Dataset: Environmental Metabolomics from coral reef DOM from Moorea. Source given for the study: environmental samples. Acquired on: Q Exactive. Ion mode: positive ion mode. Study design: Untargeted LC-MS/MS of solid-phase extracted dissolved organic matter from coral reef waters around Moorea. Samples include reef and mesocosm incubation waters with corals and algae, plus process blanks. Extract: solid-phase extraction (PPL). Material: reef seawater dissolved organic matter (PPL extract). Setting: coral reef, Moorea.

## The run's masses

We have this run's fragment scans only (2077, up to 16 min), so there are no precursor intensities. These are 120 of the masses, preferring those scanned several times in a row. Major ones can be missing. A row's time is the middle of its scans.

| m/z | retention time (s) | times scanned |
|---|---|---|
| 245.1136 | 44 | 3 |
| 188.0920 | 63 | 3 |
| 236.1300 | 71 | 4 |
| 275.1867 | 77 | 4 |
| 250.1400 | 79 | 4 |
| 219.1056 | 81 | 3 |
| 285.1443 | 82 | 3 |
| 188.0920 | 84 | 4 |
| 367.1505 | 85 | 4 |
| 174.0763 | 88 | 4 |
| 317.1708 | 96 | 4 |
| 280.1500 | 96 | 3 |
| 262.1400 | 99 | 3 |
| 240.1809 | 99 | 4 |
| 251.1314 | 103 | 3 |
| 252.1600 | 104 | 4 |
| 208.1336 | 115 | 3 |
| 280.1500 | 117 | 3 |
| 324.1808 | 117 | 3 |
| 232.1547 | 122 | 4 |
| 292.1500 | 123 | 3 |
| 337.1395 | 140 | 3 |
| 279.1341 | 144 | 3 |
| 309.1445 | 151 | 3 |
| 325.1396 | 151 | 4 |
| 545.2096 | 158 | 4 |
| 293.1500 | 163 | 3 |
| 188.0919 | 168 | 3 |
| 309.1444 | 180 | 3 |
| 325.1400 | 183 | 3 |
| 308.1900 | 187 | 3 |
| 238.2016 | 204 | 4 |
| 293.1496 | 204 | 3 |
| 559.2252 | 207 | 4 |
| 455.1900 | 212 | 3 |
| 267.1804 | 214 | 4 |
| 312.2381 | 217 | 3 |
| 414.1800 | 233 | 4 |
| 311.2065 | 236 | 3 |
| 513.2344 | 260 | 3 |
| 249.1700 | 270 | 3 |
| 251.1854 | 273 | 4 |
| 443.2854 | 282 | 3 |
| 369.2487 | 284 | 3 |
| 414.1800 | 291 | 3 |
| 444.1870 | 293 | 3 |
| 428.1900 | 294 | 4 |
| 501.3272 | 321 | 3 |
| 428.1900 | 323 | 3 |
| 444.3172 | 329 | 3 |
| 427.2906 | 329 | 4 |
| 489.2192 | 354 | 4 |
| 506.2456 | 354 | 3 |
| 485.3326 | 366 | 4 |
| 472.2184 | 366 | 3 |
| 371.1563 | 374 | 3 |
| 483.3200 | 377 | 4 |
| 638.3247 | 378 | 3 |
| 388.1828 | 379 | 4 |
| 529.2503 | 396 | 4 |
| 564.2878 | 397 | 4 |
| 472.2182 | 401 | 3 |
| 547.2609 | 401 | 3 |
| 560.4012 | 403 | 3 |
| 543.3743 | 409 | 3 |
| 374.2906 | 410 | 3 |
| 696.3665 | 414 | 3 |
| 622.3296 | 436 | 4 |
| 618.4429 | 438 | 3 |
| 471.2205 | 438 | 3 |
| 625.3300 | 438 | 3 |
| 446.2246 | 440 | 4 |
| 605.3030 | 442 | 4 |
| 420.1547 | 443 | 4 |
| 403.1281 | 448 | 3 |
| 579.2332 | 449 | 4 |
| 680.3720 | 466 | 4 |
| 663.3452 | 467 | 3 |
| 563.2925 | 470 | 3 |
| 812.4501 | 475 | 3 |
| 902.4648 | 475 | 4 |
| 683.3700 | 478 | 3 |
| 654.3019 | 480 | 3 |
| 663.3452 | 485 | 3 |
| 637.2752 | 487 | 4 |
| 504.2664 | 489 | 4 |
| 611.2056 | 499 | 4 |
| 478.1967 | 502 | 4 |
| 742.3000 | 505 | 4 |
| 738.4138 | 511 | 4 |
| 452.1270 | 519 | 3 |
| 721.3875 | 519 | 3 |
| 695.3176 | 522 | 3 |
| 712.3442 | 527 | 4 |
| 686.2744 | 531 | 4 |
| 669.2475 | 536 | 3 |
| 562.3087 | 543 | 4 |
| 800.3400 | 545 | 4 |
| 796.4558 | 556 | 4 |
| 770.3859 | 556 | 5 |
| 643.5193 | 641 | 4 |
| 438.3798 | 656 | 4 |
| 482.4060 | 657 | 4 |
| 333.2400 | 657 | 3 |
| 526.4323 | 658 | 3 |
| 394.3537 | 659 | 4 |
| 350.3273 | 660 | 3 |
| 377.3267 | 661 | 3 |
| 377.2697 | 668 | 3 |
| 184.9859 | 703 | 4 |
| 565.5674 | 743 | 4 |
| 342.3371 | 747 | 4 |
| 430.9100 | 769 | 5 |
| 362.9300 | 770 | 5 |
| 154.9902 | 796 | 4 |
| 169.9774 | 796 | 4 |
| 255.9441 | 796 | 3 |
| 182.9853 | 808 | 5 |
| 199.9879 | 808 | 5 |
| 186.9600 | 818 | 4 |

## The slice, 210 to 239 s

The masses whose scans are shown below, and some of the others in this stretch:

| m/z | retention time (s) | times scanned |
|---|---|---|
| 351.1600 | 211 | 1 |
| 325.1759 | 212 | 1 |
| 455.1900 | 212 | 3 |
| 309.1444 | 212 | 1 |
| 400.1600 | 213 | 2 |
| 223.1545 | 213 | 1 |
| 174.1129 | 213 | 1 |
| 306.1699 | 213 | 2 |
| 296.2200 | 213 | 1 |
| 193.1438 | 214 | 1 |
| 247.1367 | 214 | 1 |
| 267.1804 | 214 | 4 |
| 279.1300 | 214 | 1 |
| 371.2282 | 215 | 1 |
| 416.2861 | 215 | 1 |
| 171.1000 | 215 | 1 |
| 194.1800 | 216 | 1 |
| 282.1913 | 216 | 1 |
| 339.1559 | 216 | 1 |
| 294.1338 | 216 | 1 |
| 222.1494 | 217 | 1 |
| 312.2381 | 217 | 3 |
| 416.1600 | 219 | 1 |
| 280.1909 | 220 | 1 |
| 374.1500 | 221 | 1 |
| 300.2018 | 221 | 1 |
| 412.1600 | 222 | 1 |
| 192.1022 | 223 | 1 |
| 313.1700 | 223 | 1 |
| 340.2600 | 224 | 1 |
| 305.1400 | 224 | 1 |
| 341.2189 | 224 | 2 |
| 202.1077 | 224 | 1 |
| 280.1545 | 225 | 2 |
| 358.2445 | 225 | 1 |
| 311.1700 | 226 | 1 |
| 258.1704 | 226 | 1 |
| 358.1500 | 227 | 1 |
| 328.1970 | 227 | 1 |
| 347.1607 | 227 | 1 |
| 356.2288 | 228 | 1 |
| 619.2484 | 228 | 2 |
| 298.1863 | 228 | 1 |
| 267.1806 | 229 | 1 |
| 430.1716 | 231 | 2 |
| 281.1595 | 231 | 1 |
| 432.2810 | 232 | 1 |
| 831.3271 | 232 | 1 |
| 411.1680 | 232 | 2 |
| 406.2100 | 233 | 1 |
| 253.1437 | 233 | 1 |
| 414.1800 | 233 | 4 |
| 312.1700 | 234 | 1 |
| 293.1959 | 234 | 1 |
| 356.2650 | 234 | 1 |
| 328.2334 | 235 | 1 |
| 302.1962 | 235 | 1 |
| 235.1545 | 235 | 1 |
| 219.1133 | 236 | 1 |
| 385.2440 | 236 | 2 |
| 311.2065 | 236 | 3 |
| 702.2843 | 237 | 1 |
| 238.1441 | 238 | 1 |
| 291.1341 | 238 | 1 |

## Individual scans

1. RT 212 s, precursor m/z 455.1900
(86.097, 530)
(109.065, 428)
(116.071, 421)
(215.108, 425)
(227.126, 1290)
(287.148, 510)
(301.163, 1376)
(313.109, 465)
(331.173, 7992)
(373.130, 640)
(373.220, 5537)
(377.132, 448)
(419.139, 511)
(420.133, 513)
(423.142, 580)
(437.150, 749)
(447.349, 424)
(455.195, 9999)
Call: Small ions: 116.071 C5H10NO2+, 109.065 C7H9O+, 86.097 C5H12N+. No formula scored well. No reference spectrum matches.

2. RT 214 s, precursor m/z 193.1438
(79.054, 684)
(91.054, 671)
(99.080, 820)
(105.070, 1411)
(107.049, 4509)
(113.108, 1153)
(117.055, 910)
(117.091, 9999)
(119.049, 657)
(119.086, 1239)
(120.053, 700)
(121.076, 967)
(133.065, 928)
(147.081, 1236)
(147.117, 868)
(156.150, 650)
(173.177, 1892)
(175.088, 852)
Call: Likely formula C9H20O4 ([M+H]+, ion C9H21O4+). A better scan would help confirm this.
Candidates for C9H20O4 [M+H]+, with the chance of each: 3-[3-(3-hydroxypropoxy)propoxy]propan-1-ol, OCCCOCCCOCCCO 0.06; 1-[2-(2-hydroxypropoxy)propoxy]propan-2-ol, CC(O)COCC(C)OCC(C)O 0.06; 2-[2-(2-hydroxypropoxy)propoxy]propan-1-ol, CC(O)COC(C)COC(C)CO 0.04; 2-[1-(2-hydroxypropoxy)propan-2-yloxy]propan-1-ol, CC(O)COCC(C)OC(C)CO 0.03; other 0.81
Peaks: 79.054: C6H7+; 91.054: C7H7+; 99.080: C6H11O+; 105.070: C8H9+; 117.091: C6H13O2+

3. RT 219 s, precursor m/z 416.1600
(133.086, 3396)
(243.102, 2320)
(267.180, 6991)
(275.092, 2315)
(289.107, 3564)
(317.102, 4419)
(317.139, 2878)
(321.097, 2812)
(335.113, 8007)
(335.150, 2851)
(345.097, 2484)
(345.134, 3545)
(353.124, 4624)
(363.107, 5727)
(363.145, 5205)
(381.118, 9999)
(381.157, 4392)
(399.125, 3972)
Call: Small ions: 133.086 C6H13O3+. Possible markers: 133.086 (polyethylene glycol unit). No formula scored well. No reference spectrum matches.

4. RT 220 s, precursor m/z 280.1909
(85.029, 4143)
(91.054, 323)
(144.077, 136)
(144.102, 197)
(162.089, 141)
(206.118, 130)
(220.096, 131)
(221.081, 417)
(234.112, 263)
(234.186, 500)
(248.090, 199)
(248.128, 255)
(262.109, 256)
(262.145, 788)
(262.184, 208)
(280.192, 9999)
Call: Tentative composition C16H26NO3+.
Peaks: 85.029: C4H5O2+; 91.054: C7H7+; 144.102: C7H14NO2+; 234.186: C15H24NO+; 280.192: precursor

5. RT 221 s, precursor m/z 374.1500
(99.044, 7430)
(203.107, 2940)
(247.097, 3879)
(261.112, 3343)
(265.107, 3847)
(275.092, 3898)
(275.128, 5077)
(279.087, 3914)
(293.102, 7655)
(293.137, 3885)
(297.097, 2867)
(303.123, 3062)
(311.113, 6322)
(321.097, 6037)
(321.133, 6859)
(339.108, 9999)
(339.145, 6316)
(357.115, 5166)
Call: Reads as calcium adduct ion (CaC15H28NO7+).

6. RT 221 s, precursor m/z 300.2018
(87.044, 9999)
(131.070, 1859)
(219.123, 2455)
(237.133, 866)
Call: Tentatively Hexaethylene glycol, OCCOCCOCCOCCOCCOCCO (C12H26O7, [M+NH4]+).
Candidates for C12H26O7 [M+NH4]+, with the chance of each: Hexaethylene glycol, OCCOCCOCCOCCOCCOCCO 0.61; other 0.39
Peaks: 87.044: C4H7O2+; 131.070: C6H11O3+; 219.123: C10H19O5+; 237.133: C10H21O6+

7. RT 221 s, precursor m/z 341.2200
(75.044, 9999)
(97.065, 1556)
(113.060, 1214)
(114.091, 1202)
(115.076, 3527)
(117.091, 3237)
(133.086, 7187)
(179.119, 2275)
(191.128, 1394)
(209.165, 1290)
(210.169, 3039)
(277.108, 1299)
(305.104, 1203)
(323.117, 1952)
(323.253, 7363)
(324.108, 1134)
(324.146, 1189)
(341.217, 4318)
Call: Small ions: 133.086 C6H13O3+, 117.091 C6H13O2+, 115.076 C6H11O2+, 114.091 C6H12NO+, 113.060 C6H9O2+, 97.065 C6H9O+, 75.044 C3H7O2+. Possible markers: 133.086 (polyethylene glycol unit). No formula scored well. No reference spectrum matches.

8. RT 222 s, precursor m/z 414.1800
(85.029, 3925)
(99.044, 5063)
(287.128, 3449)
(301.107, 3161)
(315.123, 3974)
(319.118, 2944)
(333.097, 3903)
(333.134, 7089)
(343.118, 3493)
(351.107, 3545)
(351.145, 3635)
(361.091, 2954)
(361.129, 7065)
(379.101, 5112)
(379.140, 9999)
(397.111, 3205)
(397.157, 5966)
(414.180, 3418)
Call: Likely metal adduct ion.

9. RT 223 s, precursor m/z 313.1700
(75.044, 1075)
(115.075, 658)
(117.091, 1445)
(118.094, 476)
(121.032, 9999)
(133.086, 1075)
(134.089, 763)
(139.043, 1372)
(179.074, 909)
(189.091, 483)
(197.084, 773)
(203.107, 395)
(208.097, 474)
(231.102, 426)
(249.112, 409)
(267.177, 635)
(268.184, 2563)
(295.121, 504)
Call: Small ions: 133.086 C6H13O3+, 117.091 C6H13O2+, 75.044 C3H7O2+. No formula scored well. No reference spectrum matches.

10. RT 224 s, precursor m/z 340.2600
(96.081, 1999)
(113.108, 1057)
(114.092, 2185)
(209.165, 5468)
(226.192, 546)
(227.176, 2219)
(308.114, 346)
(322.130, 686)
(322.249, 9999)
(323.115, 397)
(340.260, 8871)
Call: Tentatively O=C1CCCCCNC(=O)CCCCCNC(=O)CCCCCN1 (C18H33N3O3, [M+H]+).
Candidates, with the chance of each: O=C1CCCCCNC(=O)CCCCCNC(=O)CCCCCN1 as [M+H]+ 0.69; 6-[6-(6-aminohexanoylamino)hexanoylamino]hexanoic acid, NCCCCCC(=O)NCCCCCC(=O)NCCCCCC(=O)O as [M+H-H2O]+ 0.03; other 0.28
Peaks: 96.081: C6H10N+; 113.108: C6H13N2+; 114.092: C6H12NO+; 209.165: C12H21N2O+; 226.192: C12H24N3O+; 227.176: C12H23N2O2+; 322.249: C18H32N3O2+; 340.260: precursor

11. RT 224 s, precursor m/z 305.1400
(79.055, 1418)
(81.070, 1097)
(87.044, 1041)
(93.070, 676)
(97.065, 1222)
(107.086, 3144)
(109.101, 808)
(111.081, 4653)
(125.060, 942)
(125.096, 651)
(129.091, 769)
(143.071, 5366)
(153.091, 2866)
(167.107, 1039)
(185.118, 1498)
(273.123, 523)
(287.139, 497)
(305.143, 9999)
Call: Small ions: 167.107 C10H15O2+, 153.091 C9H13O2+, 143.071 C7H11O3+, 129.091 C7H13O2+, 125.096 C8H13O+, 125.060 C7H9O2+, 111.081 C7H11O+, 109.101 C8H13+, 107.086 C8H11+, 97.065 C6H9O+, 93.070 C7H9+, 87.044 C4H7O2+, 81.070 C6H9+, 79.055 C6H7+. No formula scored well. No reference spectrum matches.

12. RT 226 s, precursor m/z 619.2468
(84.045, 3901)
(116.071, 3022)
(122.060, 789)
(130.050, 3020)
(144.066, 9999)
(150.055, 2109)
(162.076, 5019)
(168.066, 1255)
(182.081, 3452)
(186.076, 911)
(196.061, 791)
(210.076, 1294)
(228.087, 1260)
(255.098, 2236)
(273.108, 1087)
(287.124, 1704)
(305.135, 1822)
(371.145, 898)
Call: Small ions: 168.066 C8H10NO3+, 162.076 C6H12NO4+, 144.066 C6H10NO3+, 130.050 C5H8NO3+, 122.060 C7H8NO+, 116.071 C5H10NO2+, 84.045 C4H6NO+. Possible markers: 84.045 (glutamate or glutamine fragment). Tentative formulas, best first: C25H39N4O14+, score 0.21. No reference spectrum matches.

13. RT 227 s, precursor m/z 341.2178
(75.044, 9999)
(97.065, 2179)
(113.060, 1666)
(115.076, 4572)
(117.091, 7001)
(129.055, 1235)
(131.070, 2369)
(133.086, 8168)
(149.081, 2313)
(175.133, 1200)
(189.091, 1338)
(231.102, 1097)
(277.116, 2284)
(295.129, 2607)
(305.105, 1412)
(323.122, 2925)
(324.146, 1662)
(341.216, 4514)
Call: Likely formula C15H32O8 ([M+H]+, ion C15H33O8+).
Peaks: 75.044: C3H7O2+; 97.065: C6H9O+; 113.060: C6H9O2+; 115.076: C6H11O2+; 117.091: C6H13O2+; 129.055: C6H9O3+; 131.070: C6H11O3+; 133.086: C6H13O3+; 149.081: C6H13O4+; 175.133: C9H19O3+; 341.216: precursor

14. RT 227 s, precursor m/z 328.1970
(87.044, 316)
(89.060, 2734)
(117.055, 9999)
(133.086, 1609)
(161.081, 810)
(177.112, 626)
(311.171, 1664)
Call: Likely COC(=O)COCCOCCOCCOCCOCCO (C13H26O8, [M+NH4]+). Class: Carboxylic acids and derivatives.
Candidates for C13H26O8 [M+NH4]+, with the chance of each: COC(=O)COCCOCCOCCOCCOCCO 0.73; other 0.27
Peaks: 89.060: C4H9O2+ (piece *CCOCCO); 117.055: C5H9O3+; 133.086: C6H13O3+ (piece *CCOCCOCCO); 161.081: C7H13O4+; 177.112: C8H17O4+ (piece *CCOCCOCCOCCO); 311.171: C13H27O8+

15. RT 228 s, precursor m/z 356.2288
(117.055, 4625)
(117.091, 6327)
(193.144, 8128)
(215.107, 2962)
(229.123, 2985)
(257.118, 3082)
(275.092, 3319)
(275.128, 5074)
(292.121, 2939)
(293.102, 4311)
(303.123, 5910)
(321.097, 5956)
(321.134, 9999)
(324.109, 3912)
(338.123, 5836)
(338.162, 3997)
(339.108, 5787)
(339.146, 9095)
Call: Small ions: 117.091 C6H13O2+, 117.055 C5H9O3+. No formula scored well. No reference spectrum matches.

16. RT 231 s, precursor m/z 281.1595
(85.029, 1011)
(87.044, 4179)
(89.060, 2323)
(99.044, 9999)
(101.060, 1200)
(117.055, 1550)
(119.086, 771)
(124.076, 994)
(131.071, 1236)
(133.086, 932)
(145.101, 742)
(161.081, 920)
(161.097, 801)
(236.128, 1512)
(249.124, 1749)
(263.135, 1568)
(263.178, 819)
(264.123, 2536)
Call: Small ions: 161.081 C7H13O4+, 133.086 C6H13O3+, 131.071 C6H11O3+, 124.076 C7H10NO+, 117.055 C5H9O3+, 101.060 C5H9O2+, 89.060 C4H9O2+, 87.044 C4H7O2+. Possible markers: 89.060 (polyethylene glycol unit). Tentative formulas, best first: C12H25O7+, score 0.42. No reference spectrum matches.

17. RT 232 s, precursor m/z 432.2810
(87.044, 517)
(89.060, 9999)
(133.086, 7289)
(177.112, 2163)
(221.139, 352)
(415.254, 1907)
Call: Likely Nonaethylene glycol, OCCOCCOCCOCCOCCOCCOCCOCCOCCO (C18H38O10, [M+NH4]+).
Candidates for C18H38O10 [M+NH4]+, with the chance of each: Nonaethylene glycol, OCCOCCOCCOCCOCCOCCOCCOCCOCCO 0.88; other 0.12
Peaks: 87.044: C4H7O2+; 89.060: C4H9O2+ (piece *CCOCCO); 133.086: C6H13O3+ (piece *CCOCCOCCO); 177.112: C8H17O4+ (piece *CCOCCOCCOCCO); 415.254: C18H39O10+

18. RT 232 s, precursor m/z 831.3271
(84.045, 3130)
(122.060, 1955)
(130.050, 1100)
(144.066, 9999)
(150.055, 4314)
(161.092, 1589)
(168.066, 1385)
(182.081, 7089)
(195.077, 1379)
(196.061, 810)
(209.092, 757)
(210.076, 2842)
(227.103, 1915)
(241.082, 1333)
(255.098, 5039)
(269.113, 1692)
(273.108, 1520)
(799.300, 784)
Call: Tentative composition C34H51N6O18+.
Peaks: 84.045: C4H6NO+; 122.060: C7H8NO+; 130.050: C5H8NO3+; 144.066: C6H10NO3+; 150.055: C8H8NO2+; 161.092: C6H13N2O3+; 168.066: C8H10NO3+; 182.081: C9H12NO3+; 195.077: C9H11N2O3+; 196.061: C9H10NO4+; 209.092: C10H13N2O3+; 210.076: C10H12NO4+; 227.103: C10H15N2O4+; 241.082: C10H13N2O5+; 255.098: C11H15N2O5+; 269.113: C12H17N2O5+; 273.108: C11H17N2O6+; 799.300: C33H47N6O17+

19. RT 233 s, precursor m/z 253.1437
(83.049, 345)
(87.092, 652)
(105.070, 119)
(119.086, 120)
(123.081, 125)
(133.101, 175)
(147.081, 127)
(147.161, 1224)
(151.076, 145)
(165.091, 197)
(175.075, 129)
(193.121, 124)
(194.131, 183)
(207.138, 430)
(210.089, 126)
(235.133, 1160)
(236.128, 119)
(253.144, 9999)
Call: Likely formula C14H20O4 ([M+H]+, ion C14H21O4+).
Peaks: 83.049: C5H7O+; 105.070: C8H9+; 119.086: C9H11+; 123.081: C8H11O+; 133.101: C10H13+; 147.081: C10H11O+; 151.076: C9H11O2+; 165.091: C10H13O2+; 175.075: C11H11O2+; 207.138: C13H19O2+; 210.089: C11H14O4+•; 235.133: C14H19O3+; 253.144: precursor

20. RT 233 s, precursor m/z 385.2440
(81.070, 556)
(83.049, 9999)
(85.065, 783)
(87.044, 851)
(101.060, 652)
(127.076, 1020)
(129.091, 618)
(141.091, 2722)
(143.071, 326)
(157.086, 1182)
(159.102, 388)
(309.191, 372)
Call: Likely formula C17H36O9 ([M+H]+, ion C17H37O9+).
Peaks: 81.070: C6H9+; 83.049: C5H7O+; 85.065: C5H9O+; 87.044: C4H7O2+; 101.060: C5H9O2+; 127.076: C7H11O2+; 129.091: C7H13O2+; 141.091: C8H13O2+; 157.086: C8H13O3+

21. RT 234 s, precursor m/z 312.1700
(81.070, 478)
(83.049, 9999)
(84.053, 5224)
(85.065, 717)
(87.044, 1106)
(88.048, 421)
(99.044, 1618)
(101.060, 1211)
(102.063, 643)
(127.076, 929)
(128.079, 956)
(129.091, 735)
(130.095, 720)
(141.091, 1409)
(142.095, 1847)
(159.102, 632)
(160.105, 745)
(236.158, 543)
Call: Small ions: 159.102 C8H15O3+, 141.091 C8H13O2+, 129.091 C7H13O2+, 127.076 C7H11O2+, 101.060 C5H9O2+, 99.044 C5H7O2+, 87.044 C4H7O2+, 85.065 C5H9O+, 83.049 C5H7O+. No formula scored well. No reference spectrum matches.

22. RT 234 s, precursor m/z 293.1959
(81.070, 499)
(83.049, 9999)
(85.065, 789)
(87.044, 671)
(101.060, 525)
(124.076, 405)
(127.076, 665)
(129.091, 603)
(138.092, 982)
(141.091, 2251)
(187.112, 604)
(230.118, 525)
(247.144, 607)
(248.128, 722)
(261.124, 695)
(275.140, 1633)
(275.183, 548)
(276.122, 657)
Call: Tentative formulas, best first: C14H29O6+, score 0.82. The first would be C14H28O6 as [M+H]+. Assuming C14H29O6+: fragments: 141.091 C8H13O2+, 129.091 C7H13O2+, 127.076 C7H11O2+, 101.060 C5H9O2+, 87.044 C4H7O2+, 85.065 C5H9O+, 83.049 C5H7O+, 81.070 C6H9+. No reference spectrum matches.

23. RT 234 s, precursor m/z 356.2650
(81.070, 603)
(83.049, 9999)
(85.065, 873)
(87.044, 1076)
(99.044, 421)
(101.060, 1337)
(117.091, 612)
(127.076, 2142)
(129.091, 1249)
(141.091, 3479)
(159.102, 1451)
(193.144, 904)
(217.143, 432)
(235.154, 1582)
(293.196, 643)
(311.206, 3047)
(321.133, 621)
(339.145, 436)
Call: Likely formula C16H34O7 ([M+NH4]+, ion C16H38NO7+).
Peaks: 81.070: C6H9+; 83.049: C5H7O+; 85.065: C5H9O+; 87.044: C4H7O2+; 99.044: C5H7O2+; 101.060: C5H9O2+; 117.091: C6H13O2+; 127.076: C7H11O2+; 129.091: C7H13O2+; 141.091: C8H13O2+; 159.102: C8H15O3+; 193.144: C9H21O4+; 293.196: C14H29O6+; 311.206: C14H31O7+

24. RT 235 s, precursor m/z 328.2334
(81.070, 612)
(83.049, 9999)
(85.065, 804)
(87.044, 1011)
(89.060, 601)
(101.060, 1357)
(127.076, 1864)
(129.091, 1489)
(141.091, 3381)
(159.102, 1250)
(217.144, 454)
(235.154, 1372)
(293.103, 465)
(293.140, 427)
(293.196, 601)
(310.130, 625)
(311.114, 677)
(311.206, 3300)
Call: Tentatively CC(O)COCC(CO)(COCC(C)O)COCC(C)O or a related isomer (C14H30O7, [M+NH4]+).
Candidates for C14H30O7 [M+NH4]+, with the chance of each: CC(O)COCC(CO)(COCC(C)O)COCC(C)O 0.27; OCCCOCC(CO)(COCCCO)COCCCO 0.04; other 0.69
Peaks: 81.070: C6H9+; 83.049: C5H7O+; 85.065: C5H9O+; 87.044: C4H7O2+; 89.060: C4H9O2+; 101.060: C5H9O2+; 127.076: C7H11O2+; 129.091: C7H13O2+; 141.091: C8H13O2+; 159.102: C8H15O3+; 217.144: C11H21O4+; 235.154: C11H23O5+; 293.196: C14H29O6+; 311.206: C14H31O7+

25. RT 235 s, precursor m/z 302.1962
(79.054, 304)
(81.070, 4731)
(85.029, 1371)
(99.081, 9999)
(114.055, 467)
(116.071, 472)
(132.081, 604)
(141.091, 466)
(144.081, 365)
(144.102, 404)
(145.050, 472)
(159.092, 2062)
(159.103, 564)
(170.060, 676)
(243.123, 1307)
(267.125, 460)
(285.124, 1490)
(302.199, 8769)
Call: Precursor loses C3H9N to 243.123. Small ions: 99.081 C6H11O+, 85.029 C4H5O2+, 81.070 C6H9+. Tentative formulas, best first: C15H28NO5+, score 0.35. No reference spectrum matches.

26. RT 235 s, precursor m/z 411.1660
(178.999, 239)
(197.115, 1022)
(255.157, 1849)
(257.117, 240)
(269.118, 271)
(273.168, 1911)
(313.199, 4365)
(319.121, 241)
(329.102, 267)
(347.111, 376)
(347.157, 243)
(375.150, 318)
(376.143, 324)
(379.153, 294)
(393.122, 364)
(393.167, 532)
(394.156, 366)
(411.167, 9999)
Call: Tentative composition C15H32NaO9S+.
Peaks: 197.115: C9H18NaO3+; 255.157: C12H24NaO4+; 273.168: C12H26NaO5+; 313.199: C15H30NaO5+; 319.121: C14H23O6S+; 411.167: precursor

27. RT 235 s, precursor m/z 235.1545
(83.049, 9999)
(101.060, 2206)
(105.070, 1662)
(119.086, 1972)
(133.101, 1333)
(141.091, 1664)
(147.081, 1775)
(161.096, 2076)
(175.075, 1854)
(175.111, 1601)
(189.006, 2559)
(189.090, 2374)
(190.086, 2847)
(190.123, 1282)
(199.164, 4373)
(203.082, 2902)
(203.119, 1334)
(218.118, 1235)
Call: Small ions: 101.060 C5H9O2+. No formula scored well. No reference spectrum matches.

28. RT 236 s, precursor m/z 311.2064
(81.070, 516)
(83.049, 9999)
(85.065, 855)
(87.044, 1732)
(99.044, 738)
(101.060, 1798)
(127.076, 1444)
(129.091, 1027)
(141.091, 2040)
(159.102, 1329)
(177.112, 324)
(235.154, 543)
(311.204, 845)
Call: Elutes with scan 24, and the two masses fit one molecule, C14H30O7, as [M+NH4]+ there and [M+H]+ here. The ion is then C14H31O7+.
Peaks: 81.070: C6H9+; 83.049: C5H7O+; 85.065: C5H9O+; 87.044: C4H7O2+; 99.044: C5H7O2+; 101.060: C5H9O2+; 127.076: C7H11O2+; 129.091: C7H13O2+; 141.091: C8H13O2+; 159.102: C8H15O3+; 235.154: C11H23O5+; 311.204: precursor

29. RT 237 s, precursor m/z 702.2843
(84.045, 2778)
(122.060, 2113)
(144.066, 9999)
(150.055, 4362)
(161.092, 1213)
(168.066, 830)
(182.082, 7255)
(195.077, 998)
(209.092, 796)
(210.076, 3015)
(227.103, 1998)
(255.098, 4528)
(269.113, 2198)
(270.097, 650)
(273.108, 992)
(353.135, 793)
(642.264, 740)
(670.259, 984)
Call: Tentative composition C29H44N5O15+.
Peaks: 84.045: C4H6NO+; 122.060: C7H8NO+; 144.066: C6H10NO3+; 150.055: C8H8NO2+; 161.092: C6H13N2O3+; 168.066: C8H10NO3+; 182.082: C9H12NO3+; 195.077: C9H11N2O3+; 209.092: C10H13N2O3+; 210.076: C10H12NO4+; 227.103: C10H15N2O4+; 255.098: C11H15N2O5+; 269.113: C12H17N2O5+; 270.097: C12H16NO6+; 273.108: C11H17N2O6+; 353.135: C16H21N2O7+; 670.259: C28H40N5O14+

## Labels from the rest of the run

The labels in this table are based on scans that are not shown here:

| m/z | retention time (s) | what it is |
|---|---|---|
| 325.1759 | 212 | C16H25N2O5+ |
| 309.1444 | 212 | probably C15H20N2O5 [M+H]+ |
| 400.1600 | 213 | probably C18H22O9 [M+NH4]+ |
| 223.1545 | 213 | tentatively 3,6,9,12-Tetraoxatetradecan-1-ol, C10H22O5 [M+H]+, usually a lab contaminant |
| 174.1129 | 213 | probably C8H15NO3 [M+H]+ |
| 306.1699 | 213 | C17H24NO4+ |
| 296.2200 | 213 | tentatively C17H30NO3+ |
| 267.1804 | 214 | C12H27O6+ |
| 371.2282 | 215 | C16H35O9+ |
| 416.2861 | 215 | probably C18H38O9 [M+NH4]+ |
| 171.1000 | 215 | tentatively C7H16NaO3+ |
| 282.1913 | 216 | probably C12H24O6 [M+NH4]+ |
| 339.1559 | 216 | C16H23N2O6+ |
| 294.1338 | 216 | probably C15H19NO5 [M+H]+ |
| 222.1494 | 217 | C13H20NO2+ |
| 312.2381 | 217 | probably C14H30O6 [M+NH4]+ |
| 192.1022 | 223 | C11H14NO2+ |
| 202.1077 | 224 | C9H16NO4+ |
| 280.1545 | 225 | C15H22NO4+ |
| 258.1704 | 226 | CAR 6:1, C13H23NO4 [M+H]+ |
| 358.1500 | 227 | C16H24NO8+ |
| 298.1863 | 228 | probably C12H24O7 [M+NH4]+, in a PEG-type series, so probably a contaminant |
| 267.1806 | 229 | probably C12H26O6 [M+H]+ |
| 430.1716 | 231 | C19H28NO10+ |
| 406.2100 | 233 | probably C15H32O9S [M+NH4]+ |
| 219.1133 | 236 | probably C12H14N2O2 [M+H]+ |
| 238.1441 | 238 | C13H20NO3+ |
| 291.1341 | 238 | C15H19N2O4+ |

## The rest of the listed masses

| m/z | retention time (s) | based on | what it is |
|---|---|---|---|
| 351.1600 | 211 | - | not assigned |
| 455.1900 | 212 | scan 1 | not assigned |
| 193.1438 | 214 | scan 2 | probably C9H20O4 [M+H]+ |
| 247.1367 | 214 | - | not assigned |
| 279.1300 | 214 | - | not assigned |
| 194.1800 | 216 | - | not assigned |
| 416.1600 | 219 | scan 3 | not assigned |
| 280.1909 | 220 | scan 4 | tentatively C16H26NO3+ |
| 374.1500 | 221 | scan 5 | probably a calcium adduct ion |
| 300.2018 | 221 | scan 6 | tentatively Hexaethylene glycol, C12H26O7 [M+NH4]+, usually a lab contaminant |
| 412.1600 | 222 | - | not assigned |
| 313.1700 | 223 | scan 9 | not assigned |
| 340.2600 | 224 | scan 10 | tentatively O=C1CCCCCNC(=O)CCCCCNC(=O)CCCCCN1, C18H33N3O3 [M+H]+, usually a lab contaminant |
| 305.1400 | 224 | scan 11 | not assigned |
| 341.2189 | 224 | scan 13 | probably C15H32O8 [M+H]+ |
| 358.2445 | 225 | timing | probably [M+NH4]+ of the molecule that gives 341.2189 (C15H32O8) |
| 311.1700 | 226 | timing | probably [M+H]+ of the molecule that gives 328.1970 (likely COC(=O)COCCOCCOCCOCCOCCO), usually a lab contaminant |
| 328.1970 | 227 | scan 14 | likely COC(=O)COCCOCCOCCOCCOCCO, C13H26O8 [M+NH4]+, usually a lab contaminant |
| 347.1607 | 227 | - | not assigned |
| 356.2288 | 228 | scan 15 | not assigned |
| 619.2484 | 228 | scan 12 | not assigned |
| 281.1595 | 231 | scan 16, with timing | probably [M+H]+ of the molecule that gives 298.1863 (C12H24O7), in a PEG-type series, so probably a contaminant |
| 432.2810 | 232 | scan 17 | likely Nonaethylene glycol, C18H38O10 [M+NH4]+, usually a lab contaminant |
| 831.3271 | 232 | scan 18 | tentatively C34H51N6O18+ |
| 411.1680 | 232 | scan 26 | tentatively C15H32NaO9S+ |
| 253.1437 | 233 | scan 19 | probably C14H20O4 [M+H]+ |
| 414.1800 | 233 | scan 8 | probably a metal adduct ion |
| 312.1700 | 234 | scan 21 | not assigned |
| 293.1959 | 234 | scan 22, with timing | probably [M+H-H2O]+ of the molecule that gives 328.2334 (tentatively CC(O)COCC(CO)(COCC(C)O)COCC(C)O or an isomer), usually a lab contaminant |
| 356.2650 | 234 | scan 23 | probably C16H34O7 [M+NH4]+ |
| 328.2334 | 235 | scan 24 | tentatively CC(O)COCC(CO)(COCC(C)O)COCC(C)O or an isomer, C14H30O7 [M+NH4]+, usually a lab contaminant |
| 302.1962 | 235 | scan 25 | not assigned |
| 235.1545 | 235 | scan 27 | not assigned |
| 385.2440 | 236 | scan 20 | probably C17H36O9 [M+H]+ |
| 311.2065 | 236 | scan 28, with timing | probably [M+H]+ of the molecule that gives 328.2334 (tentatively CC(O)COCC(CO)(COCC(C)O)COCC(C)O or an isomer), usually a lab contaminant |
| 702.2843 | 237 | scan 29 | tentatively C29H44N5O15+ |

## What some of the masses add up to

- At 224 s, 2 masses probably come from one molecule, C15H32O8: 341.2189 [M+H]+ and 358.2445 [M+NH4]+.
- At 227 s, 2 masses probably come from one molecule, likely COC(=O)COCCOCCOCCOCCOCCO (C13H26O8), usually a lab contaminant: 328.1970 [M+NH4]+ and 311.1700 [M+H]+.
- At 228 s, 2 masses probably come from one molecule, C12H24O7, in a PEG-type series, so probably a contaminant: 298.1863 [M+NH4]+ and 281.1595 [M+H]+.
- At 235 s, 3 masses probably come from one molecule, tentatively CC(O)COCC(CO)(COCC(C)O)COCC(C)O or an isomer (C14H30O7), usually a lab contaminant: 328.2334 [M+NH4]+, 311.2065 [M+H]+ and 293.1959 [M+H-H2O]+.